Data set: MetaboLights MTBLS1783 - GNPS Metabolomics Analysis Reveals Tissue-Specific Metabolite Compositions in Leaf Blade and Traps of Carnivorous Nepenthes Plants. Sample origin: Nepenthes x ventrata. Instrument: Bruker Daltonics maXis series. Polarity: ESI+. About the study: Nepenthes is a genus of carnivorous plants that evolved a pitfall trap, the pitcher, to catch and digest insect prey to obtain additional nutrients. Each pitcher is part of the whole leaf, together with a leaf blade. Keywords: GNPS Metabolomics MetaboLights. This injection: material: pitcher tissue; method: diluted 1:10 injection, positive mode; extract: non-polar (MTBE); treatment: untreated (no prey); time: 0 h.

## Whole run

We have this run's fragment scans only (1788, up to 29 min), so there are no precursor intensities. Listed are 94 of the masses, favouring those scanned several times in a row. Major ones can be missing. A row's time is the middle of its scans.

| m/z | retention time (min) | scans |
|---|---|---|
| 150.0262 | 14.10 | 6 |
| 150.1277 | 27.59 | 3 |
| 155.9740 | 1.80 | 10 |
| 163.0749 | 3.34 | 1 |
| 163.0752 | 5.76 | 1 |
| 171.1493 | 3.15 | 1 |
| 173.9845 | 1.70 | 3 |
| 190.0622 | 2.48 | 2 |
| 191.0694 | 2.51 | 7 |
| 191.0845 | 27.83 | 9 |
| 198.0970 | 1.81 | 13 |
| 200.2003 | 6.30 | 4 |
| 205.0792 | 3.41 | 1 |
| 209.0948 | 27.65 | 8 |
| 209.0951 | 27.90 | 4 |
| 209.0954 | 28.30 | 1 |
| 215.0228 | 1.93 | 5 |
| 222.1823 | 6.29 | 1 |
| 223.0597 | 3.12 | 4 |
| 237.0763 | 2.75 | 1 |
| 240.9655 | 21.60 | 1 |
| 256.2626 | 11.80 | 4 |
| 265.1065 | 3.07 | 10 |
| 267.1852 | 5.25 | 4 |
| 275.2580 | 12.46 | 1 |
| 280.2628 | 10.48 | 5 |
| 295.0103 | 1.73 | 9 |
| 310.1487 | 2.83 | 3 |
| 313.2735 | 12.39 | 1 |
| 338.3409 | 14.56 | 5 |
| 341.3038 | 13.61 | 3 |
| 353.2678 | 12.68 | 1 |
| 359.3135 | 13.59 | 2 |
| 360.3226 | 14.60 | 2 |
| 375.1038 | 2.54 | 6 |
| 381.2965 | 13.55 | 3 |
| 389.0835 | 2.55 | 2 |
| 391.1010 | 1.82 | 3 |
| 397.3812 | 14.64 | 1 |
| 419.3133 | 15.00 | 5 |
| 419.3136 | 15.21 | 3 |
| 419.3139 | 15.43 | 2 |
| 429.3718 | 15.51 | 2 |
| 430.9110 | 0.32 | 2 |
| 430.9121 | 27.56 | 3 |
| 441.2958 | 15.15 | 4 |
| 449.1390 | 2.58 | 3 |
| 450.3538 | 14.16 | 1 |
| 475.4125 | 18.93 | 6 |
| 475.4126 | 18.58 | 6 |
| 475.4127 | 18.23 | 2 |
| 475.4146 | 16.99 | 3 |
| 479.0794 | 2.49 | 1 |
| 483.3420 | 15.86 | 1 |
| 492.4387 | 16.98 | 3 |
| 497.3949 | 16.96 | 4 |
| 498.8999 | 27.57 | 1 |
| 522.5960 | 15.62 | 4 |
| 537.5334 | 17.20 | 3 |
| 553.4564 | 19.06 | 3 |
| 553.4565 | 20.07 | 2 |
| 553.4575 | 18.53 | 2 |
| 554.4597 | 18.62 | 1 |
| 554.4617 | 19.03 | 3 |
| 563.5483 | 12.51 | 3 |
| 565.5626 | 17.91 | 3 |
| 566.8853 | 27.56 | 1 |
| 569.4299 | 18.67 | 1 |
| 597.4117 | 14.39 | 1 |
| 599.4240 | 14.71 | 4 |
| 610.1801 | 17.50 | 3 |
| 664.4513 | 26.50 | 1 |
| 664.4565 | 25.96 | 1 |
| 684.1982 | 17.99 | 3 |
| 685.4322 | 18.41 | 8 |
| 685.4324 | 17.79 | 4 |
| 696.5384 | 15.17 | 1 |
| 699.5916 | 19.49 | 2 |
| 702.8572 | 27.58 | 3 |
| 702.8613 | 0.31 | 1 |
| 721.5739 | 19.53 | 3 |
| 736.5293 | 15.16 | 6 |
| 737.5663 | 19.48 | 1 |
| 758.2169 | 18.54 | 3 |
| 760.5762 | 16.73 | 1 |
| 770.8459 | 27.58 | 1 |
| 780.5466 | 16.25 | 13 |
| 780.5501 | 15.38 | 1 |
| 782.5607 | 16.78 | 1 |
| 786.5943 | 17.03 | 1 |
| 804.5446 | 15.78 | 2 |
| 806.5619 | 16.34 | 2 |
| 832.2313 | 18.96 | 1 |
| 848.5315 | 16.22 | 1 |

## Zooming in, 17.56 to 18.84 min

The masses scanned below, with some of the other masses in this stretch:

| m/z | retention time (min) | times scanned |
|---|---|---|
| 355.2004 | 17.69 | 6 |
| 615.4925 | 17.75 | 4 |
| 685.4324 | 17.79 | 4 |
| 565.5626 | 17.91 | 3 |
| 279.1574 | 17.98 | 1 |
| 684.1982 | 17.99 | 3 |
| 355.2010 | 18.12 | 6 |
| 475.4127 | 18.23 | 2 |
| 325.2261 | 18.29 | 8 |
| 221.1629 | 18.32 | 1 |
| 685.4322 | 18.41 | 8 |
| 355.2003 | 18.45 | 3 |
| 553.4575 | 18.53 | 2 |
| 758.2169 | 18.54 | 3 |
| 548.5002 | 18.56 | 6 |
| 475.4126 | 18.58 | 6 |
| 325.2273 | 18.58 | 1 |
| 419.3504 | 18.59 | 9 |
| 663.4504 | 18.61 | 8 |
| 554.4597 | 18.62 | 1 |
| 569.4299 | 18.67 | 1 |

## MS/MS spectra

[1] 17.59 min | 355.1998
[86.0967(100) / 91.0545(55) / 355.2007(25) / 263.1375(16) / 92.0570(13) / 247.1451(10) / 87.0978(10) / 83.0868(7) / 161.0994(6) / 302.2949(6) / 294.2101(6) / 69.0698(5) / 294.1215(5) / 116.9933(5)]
Fragments with one fitting formula: 91.0545 C7H7+, 86.0967 C5H12N+, 69.0698 C5H9+. Formula: undetermined. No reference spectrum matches.

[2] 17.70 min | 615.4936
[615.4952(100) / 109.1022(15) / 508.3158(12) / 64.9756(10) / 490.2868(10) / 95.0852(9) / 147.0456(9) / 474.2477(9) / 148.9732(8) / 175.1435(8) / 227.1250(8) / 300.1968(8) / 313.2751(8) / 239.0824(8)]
Ion formula C37H68NaO5+; adduct and structure open. This ion alone may not settle the call.

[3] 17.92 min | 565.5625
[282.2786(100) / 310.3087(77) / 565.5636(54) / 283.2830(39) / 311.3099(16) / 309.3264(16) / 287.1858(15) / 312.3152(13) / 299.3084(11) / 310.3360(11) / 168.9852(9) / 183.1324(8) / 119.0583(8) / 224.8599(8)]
[M+H]+ of C36H72N2O2; a weak lead is N-[2-(hexadecanoylamino)ethyl]octadecanamide, CCCCCCCCCCCCCCCCCC(=O)NCCNC(=O)CCCCCCCCCCCCCCC or something close to it. This scan alone may not settle the call. Confidence 0.69.
Peak assignments: 282.2786: C18H36NO+ | 309.3264: C20H41N2+ | 310.3087: C20H40NO+ | 565.5636: precursor

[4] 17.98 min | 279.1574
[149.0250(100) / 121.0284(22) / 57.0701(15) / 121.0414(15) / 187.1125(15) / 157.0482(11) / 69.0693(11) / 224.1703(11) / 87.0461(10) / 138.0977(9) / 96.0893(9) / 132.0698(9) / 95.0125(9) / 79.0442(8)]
Ion formula C16H23O4+; adduct and structure open. Some main peaks are unassigned, so the spectrum may be mixed.

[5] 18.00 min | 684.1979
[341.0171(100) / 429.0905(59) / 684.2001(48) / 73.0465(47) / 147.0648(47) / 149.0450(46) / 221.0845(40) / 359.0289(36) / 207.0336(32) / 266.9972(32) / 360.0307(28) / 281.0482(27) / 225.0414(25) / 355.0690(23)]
Formula: undetermined. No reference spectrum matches.

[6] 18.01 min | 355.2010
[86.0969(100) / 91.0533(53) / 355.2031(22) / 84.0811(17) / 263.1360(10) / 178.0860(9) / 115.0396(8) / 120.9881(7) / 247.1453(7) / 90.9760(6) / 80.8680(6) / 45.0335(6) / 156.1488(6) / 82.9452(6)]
Fragments with one fitting formula: 115.0396 C5H7O3+, 91.0533 C7H7+, 86.0969 C5H12N+, 84.0811 C5H10N+, 45.0335 C2H5O+. Formula: undetermined. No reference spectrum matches.

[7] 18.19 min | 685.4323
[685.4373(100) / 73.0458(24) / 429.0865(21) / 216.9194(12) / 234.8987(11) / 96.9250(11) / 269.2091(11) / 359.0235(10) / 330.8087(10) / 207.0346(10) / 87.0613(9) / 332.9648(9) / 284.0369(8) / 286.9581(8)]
Ion formula C42H63NaO4P+; adduct and structure open. This ion alone may not settle the call.

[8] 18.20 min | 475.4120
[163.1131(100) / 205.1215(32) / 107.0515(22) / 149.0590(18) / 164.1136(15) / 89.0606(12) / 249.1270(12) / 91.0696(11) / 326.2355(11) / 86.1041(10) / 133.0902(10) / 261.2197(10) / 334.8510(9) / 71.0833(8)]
Tentative composition C31H55O3+.

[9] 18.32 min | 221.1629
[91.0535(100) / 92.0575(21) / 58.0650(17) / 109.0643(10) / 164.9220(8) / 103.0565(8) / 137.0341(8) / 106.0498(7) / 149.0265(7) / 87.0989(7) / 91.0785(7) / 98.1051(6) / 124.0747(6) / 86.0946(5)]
Tentative composition C13H21N2O+. This scan alone may not settle the call. Confidence 0.87.
Peak assignments: 58.0650: C3H8N+ | 91.0535: C7H7+ | 109.0643: C7H9O+ | 124.0747: C7H10NO+ loss of C6H11N

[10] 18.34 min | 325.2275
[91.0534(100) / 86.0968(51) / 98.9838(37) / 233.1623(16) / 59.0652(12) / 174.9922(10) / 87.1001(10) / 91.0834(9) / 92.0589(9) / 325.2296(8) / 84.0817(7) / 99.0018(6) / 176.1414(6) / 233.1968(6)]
Ion formula C21H29N2O+; adduct and structure open. This scan alone may not settle the call. Confidence 0.93.
Peak assignments: 86.0968: C5H12N+ | 91.0534: C7H7+ | 325.2296: precursor

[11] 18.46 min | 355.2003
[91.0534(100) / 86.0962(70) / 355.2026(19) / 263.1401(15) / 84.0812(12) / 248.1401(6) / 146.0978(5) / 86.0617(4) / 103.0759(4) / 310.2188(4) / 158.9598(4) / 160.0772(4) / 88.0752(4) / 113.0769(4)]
Ion formula C21H27N2O3+; adduct and structure open. This scan alone may not settle the call. Confidence 0.93.
Peak assignments: 84.0812: C5H10N+ | 86.0962: C5H12N+ | 91.0534: C7H7+ | 355.2026: precursor

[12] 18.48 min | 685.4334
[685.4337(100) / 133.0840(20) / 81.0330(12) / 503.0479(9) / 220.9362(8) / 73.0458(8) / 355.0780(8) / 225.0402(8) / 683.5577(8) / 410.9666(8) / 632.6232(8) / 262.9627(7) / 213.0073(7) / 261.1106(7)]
Tentative composition C42H63NaO4P+. This ion alone may not settle the call.

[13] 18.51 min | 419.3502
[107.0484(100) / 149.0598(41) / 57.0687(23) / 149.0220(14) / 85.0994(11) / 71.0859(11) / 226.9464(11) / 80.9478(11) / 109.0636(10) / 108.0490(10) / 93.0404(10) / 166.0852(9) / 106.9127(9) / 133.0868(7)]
Ion C27H47O3+, likely [M+H]+ of C27H46O3; structure open. Confidence 0.70.
Peak assignments: 57.0687: C4H9+ | 71.0859: C5H11+ | 107.0484: C7H7O+ | 109.0636: C7H9O+ | 149.0598: C9H9O2+
Ranked candidates for C27H46O3 [M+H]+: octadecyl 3-(4-hydroxyphenyl)propanoate, CCCCCCCCCCCCCCCCCCOC(=O)CCc1ccc(O)cc1: 14% | nonadecyl 2-(4-hydroxyphenyl)acetate, CCCCCCCCCCCCCCCCCCCOC(=O)Cc1ccc(O)cc1: 7% | 3-(4-hydroxyphenyl)propyl octadecanoate, CCCCCCCCCCCCCCCCCC(=O)OCCCc1ccc(O)cc1: 4% | none of these: 75%

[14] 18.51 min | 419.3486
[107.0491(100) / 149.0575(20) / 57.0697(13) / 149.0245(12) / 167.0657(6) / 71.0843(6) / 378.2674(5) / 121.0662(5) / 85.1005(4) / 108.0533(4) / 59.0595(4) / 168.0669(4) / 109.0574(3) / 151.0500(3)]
Ion C27H47O3+, likely [M+H]+ of C27H46O3; structure open. This scan alone may not settle the call. Confidence 0.92.
Peak assignments: 57.0697: C4H9+ | 71.0843: C5H11+ | 85.1005: C6H13+ | 107.0491: C7H7O+
Ranked candidates for C27H46O3 [M+H]+: octadecyl 3-(4-hydroxyphenyl)propanoate, CCCCCCCCCCCCCCCCCCOC(=O)CCc1ccc(O)cc1: 30% | 3-(4-octadecoxyphenyl)propanoic acid, CCCCCCCCCCCCCCCCCCOc1ccc(CCC(=O)O)cc1: 3% | none of these: 67%

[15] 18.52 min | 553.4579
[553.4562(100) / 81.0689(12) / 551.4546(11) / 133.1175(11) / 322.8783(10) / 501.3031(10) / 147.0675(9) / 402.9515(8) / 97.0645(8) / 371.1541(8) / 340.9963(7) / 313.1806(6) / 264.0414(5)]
Ion formula C35H62NaO3+; adduct and structure open. This ion alone may not settle the call.

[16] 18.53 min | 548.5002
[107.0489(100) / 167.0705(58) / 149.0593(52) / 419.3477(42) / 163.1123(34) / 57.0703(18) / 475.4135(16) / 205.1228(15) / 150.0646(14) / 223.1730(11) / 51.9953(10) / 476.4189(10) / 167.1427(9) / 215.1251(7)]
[M+NH4]+ of C35H62O3; probably Irganox 1076, CCCCCCCCCCCCCCCCCCOC(=O)CCc1cc(C(C)(C)C)c(O)c(C(C)(C)C)c1 or a near isomer. Confidence 0.70.
Peak assignments: 57.0703: C4H9+ | 107.0489: C7H7O+ | 149.0593: C9H9O2+ | 167.0705: C9H11O3+ | 167.1427: C11H19O+ | 205.1228: C13H17O2+ | 475.4135: C31H55O3+ loss of C4H11N

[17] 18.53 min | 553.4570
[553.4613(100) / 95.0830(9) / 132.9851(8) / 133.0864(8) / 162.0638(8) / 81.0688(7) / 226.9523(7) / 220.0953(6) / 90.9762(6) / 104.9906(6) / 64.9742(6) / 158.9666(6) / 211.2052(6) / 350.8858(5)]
Ion formula C35H62NaO3+; adduct and structure open. This ion alone may not settle the call.

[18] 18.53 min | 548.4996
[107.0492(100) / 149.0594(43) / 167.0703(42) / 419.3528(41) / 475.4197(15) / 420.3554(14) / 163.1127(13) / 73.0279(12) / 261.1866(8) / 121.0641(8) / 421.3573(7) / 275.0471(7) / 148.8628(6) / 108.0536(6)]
[M+NH4]+ of C35H62O3; a weak lead is Irganox 1076, CCCCCCCCCCCCCCCCCCOC(=O)CCc1cc(C(C)(C)C)c(O)c(C(C)(C)C)c1 or something close to it. Confidence 0.69.
Peak assignments: 73.0279: C3H5O2+ | 107.0492: C7H7O+ | 121.0641: C8H9O+ | 149.0594: C9H9O2+ | 167.0703: C9H11O3+ | 419.3528: C27H47O3+

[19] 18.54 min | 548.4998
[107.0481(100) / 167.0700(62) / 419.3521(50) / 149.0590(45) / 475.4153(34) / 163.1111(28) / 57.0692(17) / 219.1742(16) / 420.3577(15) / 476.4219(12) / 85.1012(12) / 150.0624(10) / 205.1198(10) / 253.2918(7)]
[M+NH4]+ of C35H62O3; probably Irganox 1076, CCCCCCCCCCCCCCCCCCOC(=O)CCc1cc(C(C)(C)C)c(O)c(C(C)(C)C)c1 or a near isomer. This scan alone may not settle the call. Confidence 0.73.
Peak assignments: 57.0692: C4H9+ | 85.1012: C6H13+ | 107.0481: C7H7O+ | 149.0590: C9H9O2+ | 163.1111: C11H15O+ | 167.0700: C9H11O3+ | 219.1742: C15H23O+ | 419.3521: C27H47O3+ | 475.4153: C31H55O3+ loss of C4H11N | 476.4219: C31H56O3+•

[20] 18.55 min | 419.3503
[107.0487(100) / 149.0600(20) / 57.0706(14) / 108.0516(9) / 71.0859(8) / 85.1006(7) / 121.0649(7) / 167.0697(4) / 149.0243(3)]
Ion C27H47O3+, likely [M+H]+ of C27H46O3; structure open. Confidence 0.97. Likely class: Fatty Acyls.
Peak assignments: 57.0706: C4H9+ | 71.0859: C5H11+ | 85.1006: C6H13+ | 107.0487: C7H7O+ | 121.0649: C8H9O+ | 149.0600: C9H9O2+
Ranked candidates for C27H46O3 [M+H]+: octadecyl 3-(4-hydroxyphenyl)propanoate, CCCCCCCCCCCCCCCCCCOC(=O)CCc1ccc(O)cc1: 29% | none of these: 71%

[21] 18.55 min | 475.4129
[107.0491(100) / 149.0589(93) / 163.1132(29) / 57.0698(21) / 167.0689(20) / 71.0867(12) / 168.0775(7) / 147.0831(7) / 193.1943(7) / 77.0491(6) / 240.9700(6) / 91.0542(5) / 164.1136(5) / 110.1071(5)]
[M+H]+ of C31H54O3; a weak lead is octadecyl 3-(3-tert-butyl-4-hydroxyphenyl)propanoate, CCCCCCCCCCCCCCCCCCOC(=O)CCc1ccc(O)c(C(C)(C)C)c1 or something close to it. Confidence 0.50.
Peak assignments: 57.0698: C4H9+ | 91.0542: C7H7+ | 107.0491: C7H7O+ | 149.0589: C9H9O2+ | 167.0689: C9H11O3+ | 193.1943: C14H25+

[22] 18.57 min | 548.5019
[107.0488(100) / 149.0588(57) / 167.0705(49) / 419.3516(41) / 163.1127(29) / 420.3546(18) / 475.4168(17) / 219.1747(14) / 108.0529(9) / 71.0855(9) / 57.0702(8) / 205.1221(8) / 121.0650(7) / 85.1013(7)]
[M+NH4]+ of C35H62O3; probably Irganox 1076, CCCCCCCCCCCCCCCCCCOC(=O)CCc1cc(C(C)(C)C)c(O)c(C(C)(C)C)c1 or a near isomer. Confidence 0.71.
Peak assignments: 57.0702: C4H9+ | 71.0855: C5H11+ | 85.1013: C6H13+ | 107.0488: C7H7O+ | 121.0650: C8H9O+ | 149.0588: C9H9O2+ | 167.0705: C9H11O3+ | 205.1221: C13H17O2+ | 219.1747: C15H23O+ | 419.3516: C27H47O3+

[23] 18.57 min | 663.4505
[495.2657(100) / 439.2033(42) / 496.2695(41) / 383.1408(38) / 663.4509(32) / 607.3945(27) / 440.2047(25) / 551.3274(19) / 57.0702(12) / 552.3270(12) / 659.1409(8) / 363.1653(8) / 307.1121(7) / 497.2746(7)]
Likely Tris(2,4-di-tert-butylphenyl)phosphate, CC(C)(C)c1ccc(OP(=O)(Oc2ccc(C(C)(C)C)cc2C(C)(C)C)Oc2ccc(C(C)(C)C)cc2C(C)(C)C)c(C(C)(C)C)c1 (C42H63O4P, [M+H]+). Confidence 0.80.
Peak assignments: 57.0702: C4H9+ (*C(C)(C)C) | 307.1121: C23H15O+ | 383.1408: C22H24O4P+ | 439.2033: C26H32O4P+ | 495.2657: C30H40O4P+ | 551.3274: C34H48O4P+ | 663.4509: precursor
Ranked candidates for C42H63O4P [M+H]+: Tris(2,4-di-tert-butylphenyl)phosphate, CC(C)(C)c1ccc(OP(=O)(Oc2ccc(C(C)(C)C)cc2C(C)(C)C)Oc2ccc(C(C)(C)C)cc2C(C)(C)C)c(C(C)(C)C)c1: 80% | none of these: 20%

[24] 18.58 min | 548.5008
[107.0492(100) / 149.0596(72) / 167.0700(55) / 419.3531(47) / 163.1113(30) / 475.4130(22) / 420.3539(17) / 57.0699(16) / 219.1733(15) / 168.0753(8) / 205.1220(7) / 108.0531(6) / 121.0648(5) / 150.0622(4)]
[M+NH4]+ of C35H62O3; probably Irganox 1076, CCCCCCCCCCCCCCCCCCOC(=O)CCc1cc(C(C)(C)C)c(O)c(C(C)(C)C)c1 or a near isomer. Confidence 0.72.
Peak assignments: 57.0699: C4H9+ | 107.0492: C7H7O+ | 121.0648: C8H9O+ | 149.0596: C9H9O2+ | 163.1113: C11H15O+ | 167.0700: C9H11O3+ | 205.1220: C13H17O2+ | 219.1733: C15H23O+ | 419.3531: C27H47O3+ | 475.4130: C31H55O3+ loss of C4H11N

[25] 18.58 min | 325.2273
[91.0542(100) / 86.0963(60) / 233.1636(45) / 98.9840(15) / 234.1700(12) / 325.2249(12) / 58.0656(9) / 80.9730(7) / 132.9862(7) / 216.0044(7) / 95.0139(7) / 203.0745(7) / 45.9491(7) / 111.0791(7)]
Likely Denatonium, CC[N+](CC)(CC(=O)Nc1c(C)cccc1C)Cc1ccccc1 (C21H29N2O, [M]+). Confidence 0.87.
Peak assignments: 58.0656: C3H8N+ | 86.0963: C5H12N+ | 91.0542: C7H7+ benzyl/tropylium | 111.0791: C7H11O+ | 233.1636: C14H21N2O+ loss of C7H8 | 325.2249: precursor
Ranked candidates for C21H29N2O [M]+: Denatonium, CC[N+](CC)(CC(=O)Nc1c(C)cccc1C)Cc1ccccc1: 87% | none of these: 13%

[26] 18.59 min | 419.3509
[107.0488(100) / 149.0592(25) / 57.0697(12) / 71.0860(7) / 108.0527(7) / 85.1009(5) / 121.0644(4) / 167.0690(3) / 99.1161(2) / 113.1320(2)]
Ion C27H47O3+, likely [M+H]+ of C27H46O3; structure open. Confidence 0.97.
Peak assignments: 57.0697: C4H9+ | 71.0860: C5H11+ | 85.1009: C6H13+ | 107.0488: C7H7O+ | 121.0644: C8H9O+ | 149.0592: C9H9O2+
Ranked candidates for C27H46O3 [M+H]+: octadecyl 3-(4-hydroxyphenyl)propanoate, CCCCCCCCCCCCCCCCCCOC(=O)CCc1ccc(O)cc1: 29% | none of these: 71%

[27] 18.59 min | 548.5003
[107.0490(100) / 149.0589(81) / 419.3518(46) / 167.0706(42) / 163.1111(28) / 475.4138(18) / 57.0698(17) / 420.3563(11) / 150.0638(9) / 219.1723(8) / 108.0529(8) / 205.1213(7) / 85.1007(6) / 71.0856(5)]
[M+NH4]+ of C35H62O3; probably Irganox 1076, CCCCCCCCCCCCCCCCCCOC(=O)CCc1cc(C(C)(C)C)c(O)c(C(C)(C)C)c1 or a near isomer. Confidence 0.72.
Peak assignments: 57.0698: C4H9+ | 71.0856: C5H11+ | 85.1007: C6H13+ | 107.0490: C7H7O+ | 149.0589: C9H9O2+ | 163.1111: C11H15O+ | 167.0706: C9H11O3+ | 205.1213: C13H17O2+ | 219.1723: C15H23O+ | 419.3518: C27H47O3+ | 475.4138: C31H55O3+ loss of C4H11N

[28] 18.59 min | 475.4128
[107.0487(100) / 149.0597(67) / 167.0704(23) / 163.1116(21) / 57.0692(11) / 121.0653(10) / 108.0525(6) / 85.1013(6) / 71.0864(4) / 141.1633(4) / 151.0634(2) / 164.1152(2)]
[M+H]+ of C31H54O3; a weak lead is octadecyl 3-(3-tert-butyl-4-hydroxyphenyl)propanoate, CCCCCCCCCCCCCCCCCCOC(=O)CCc1ccc(O)c(C(C)(C)C)c1 or something close to it. Confidence 0.52.
Peak assignments: 57.0692: C4H9+ | 85.1013: C6H13+ | 107.0487: C7H7O+ | 121.0653: C8H9O+ | 149.0597: C9H9O2+ | 163.1116: C11H15O+ | 167.0704: C9H11O3+

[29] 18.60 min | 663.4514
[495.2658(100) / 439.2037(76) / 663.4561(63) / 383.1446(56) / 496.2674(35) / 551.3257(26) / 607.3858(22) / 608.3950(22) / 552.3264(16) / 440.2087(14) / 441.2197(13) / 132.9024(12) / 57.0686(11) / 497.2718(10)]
Likely Tris(2,4-di-tert-butylphenyl)phosphate, CC(C)(C)c1ccc(OP(=O)(Oc2ccc(C(C)(C)C)cc2C(C)(C)C)Oc2ccc(C(C)(C)C)cc2C(C)(C)C)c(C(C)(C)C)c1 (C42H63O4P, [M+H]+). Confidence 0.80. Likely class: Organic phosphoric acids and derivatives.
Peak assignments: 439.2037: C26H32O4P+ | 441.2197: C26H34O4P+ | 495.2658: C30H40O4P+ | 551.3257: C34H48O4P+ | 607.3858: C38H56O4P+ loss of C4H8 | 608.3950: C38H57O4P+• | 663.4561: precursor
Ranked candidates for C42H63O4P [M+H]+: Tris(2,4-di-tert-butylphenyl)phosphate, CC(C)(C)c1ccc(OP(=O)(Oc2ccc(C(C)(C)C)cc2C(C)(C)C)Oc2ccc(C(C)(C)C)cc2C(C)(C)C)c(C(C)(C)C)c1: 80% | none of these: 20%

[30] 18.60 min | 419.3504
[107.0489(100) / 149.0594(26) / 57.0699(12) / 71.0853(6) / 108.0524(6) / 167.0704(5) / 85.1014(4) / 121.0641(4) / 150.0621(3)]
Ion C27H47O3+, likely [M+H]+ of C27H46O3; structure open. Confidence 0.98.
Peak assignments: 57.0699: C4H9+ | 71.0853: C5H11+ | 85.1014: C6H13+ | 107.0489: C7H7O+ | 121.0641: C8H9O+ | 149.0594: C9H9O2+ | 167.0704: C9H11O3+
Ranked candidates for C27H46O3 [M+H]+: octadecyl 3-(4-hydroxyphenyl)propanoate, CCCCCCCCCCCCCCCCCCOC(=O)CCc1ccc(O)cc1: 29% | none of these: 71%

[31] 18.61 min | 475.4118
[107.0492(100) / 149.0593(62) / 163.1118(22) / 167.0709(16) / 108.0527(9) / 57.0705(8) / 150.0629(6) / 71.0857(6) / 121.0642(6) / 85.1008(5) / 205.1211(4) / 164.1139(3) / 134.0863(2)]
[M+H]+ of C31H54O3; a weak lead is octadecyl 3-(3-tert-butyl-4-hydroxyphenyl)propanoate, CCCCCCCCCCCCCCCCCCOC(=O)CCc1ccc(O)c(C(C)(C)C)c1 or something close to it. Confidence 0.52. Likely class: Fatty Acyls.
Peak assignments: 57.0705: C4H9+ | 71.0857: C5H11+ | 85.1008: C6H13+ | 107.0492: C7H7O+ | 121.0642: C8H9O+ | 149.0593: C9H9O2+ | 163.1118: C11H15O+ | 205.1211: C13H17O2+

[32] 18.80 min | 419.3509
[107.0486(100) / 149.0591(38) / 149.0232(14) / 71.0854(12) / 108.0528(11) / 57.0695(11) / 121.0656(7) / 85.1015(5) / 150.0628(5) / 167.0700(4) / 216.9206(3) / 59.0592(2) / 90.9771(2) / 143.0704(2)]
Ion C27H47O3+, likely [M+H]+ of C27H46O3; structure open. Confidence 0.96.
Peak assignments: 57.0695: C4H9+ | 71.0854: C5H11+ | 85.1015: C6H13+ | 107.0486: C7H7O+ | 149.0591: C9H9O2+ | 167.0700: C9H11O3+
Ranked candidates for C27H46O3 [M+H]+: octadecyl 3-(4-hydroxyphenyl)propanoate, CCCCCCCCCCCCCCCCCCOC(=O)CCc1ccc(O)cc1: 29% | none of these: 71%

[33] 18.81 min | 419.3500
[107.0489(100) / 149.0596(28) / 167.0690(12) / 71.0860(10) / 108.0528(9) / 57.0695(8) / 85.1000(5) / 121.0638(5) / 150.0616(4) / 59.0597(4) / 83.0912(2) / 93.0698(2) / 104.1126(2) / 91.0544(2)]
Ion C27H47O3+, likely [M+H]+ of C27H46O3; structure open. Confidence 0.96.
Peak assignments: 57.0695: C4H9+ | 71.0860: C5H11+ | 85.1000: C6H13+ | 107.0489: C7H7O+ | 121.0638: C8H9O+ | 149.0596: C9H9O2+ | 167.0690: C9H11O3+
Ranked candidates for C27H46O3 [M+H]+: octadecyl 3-(4-hydroxyphenyl)propanoate, CCCCCCCCCCCCCCCCCCOC(=O)CCc1ccc(O)cc1: 29% | none of these: 71%

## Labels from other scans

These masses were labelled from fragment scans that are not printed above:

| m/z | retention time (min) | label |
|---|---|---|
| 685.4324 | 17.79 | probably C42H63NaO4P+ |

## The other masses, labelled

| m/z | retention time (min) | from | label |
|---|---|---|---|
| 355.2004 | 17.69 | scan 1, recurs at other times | not assigned (perhaps background, or a peak's tail) |
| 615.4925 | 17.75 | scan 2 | probably C37H68NaO5+ |
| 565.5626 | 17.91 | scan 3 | tentatively N-[2-(hexadecanoylamino)ethyl]octadecanamide or an isomer, C36H72N2O2 [M+H]+, usually a lab contaminant |
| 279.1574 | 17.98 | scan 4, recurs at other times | probably C16H23O4+ (the spectrum may be mixed) (perhaps background, or a peak's tail) |
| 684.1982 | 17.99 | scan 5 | not assigned |
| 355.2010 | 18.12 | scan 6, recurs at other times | not assigned (perhaps background, or a peak's tail) |
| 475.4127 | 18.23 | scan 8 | tentatively C31H55O3+ |
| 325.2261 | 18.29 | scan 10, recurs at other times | probably C21H29N2O+ (perhaps background, or a peak's tail) |
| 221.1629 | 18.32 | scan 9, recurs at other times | tentatively C13H21N2O+ (perhaps background, or a peak's tail) |
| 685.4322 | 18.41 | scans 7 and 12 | probably C42H63NaO4P+ |
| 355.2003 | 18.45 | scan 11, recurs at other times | probably C21H27N2O3+ (perhaps background, or a peak's tail) |
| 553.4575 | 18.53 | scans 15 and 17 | probably C35H62NaO3+ |
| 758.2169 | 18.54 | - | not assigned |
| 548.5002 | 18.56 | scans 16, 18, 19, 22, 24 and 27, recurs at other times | likely Irganox 1076 or an isomer, C35H62O3 [M+NH4]+, usually a lab contaminant (perhaps background, or a peak's tail) |
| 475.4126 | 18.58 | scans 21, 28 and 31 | tentatively octadecyl 3-(3-tert-butyl-4-hydroxyphenyl)propanoate or an isomer, C31H54O3 [M+H]+, usually a lab contaminant |
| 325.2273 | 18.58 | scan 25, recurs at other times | likely Denatonium, C21H29N2O [M]+, usually a lab contaminant (perhaps background, or a peak's tail) |
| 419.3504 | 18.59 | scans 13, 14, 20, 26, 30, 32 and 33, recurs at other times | probably C27H46O3 [M+H]+ (perhaps background, or a peak's tail) |
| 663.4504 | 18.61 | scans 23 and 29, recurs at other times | likely Tris(2,4-di-tert-butylphenyl)phosphate, C42H63O4P [M+H]+, usually a lab contaminant (perhaps background, or a peak's tail) |
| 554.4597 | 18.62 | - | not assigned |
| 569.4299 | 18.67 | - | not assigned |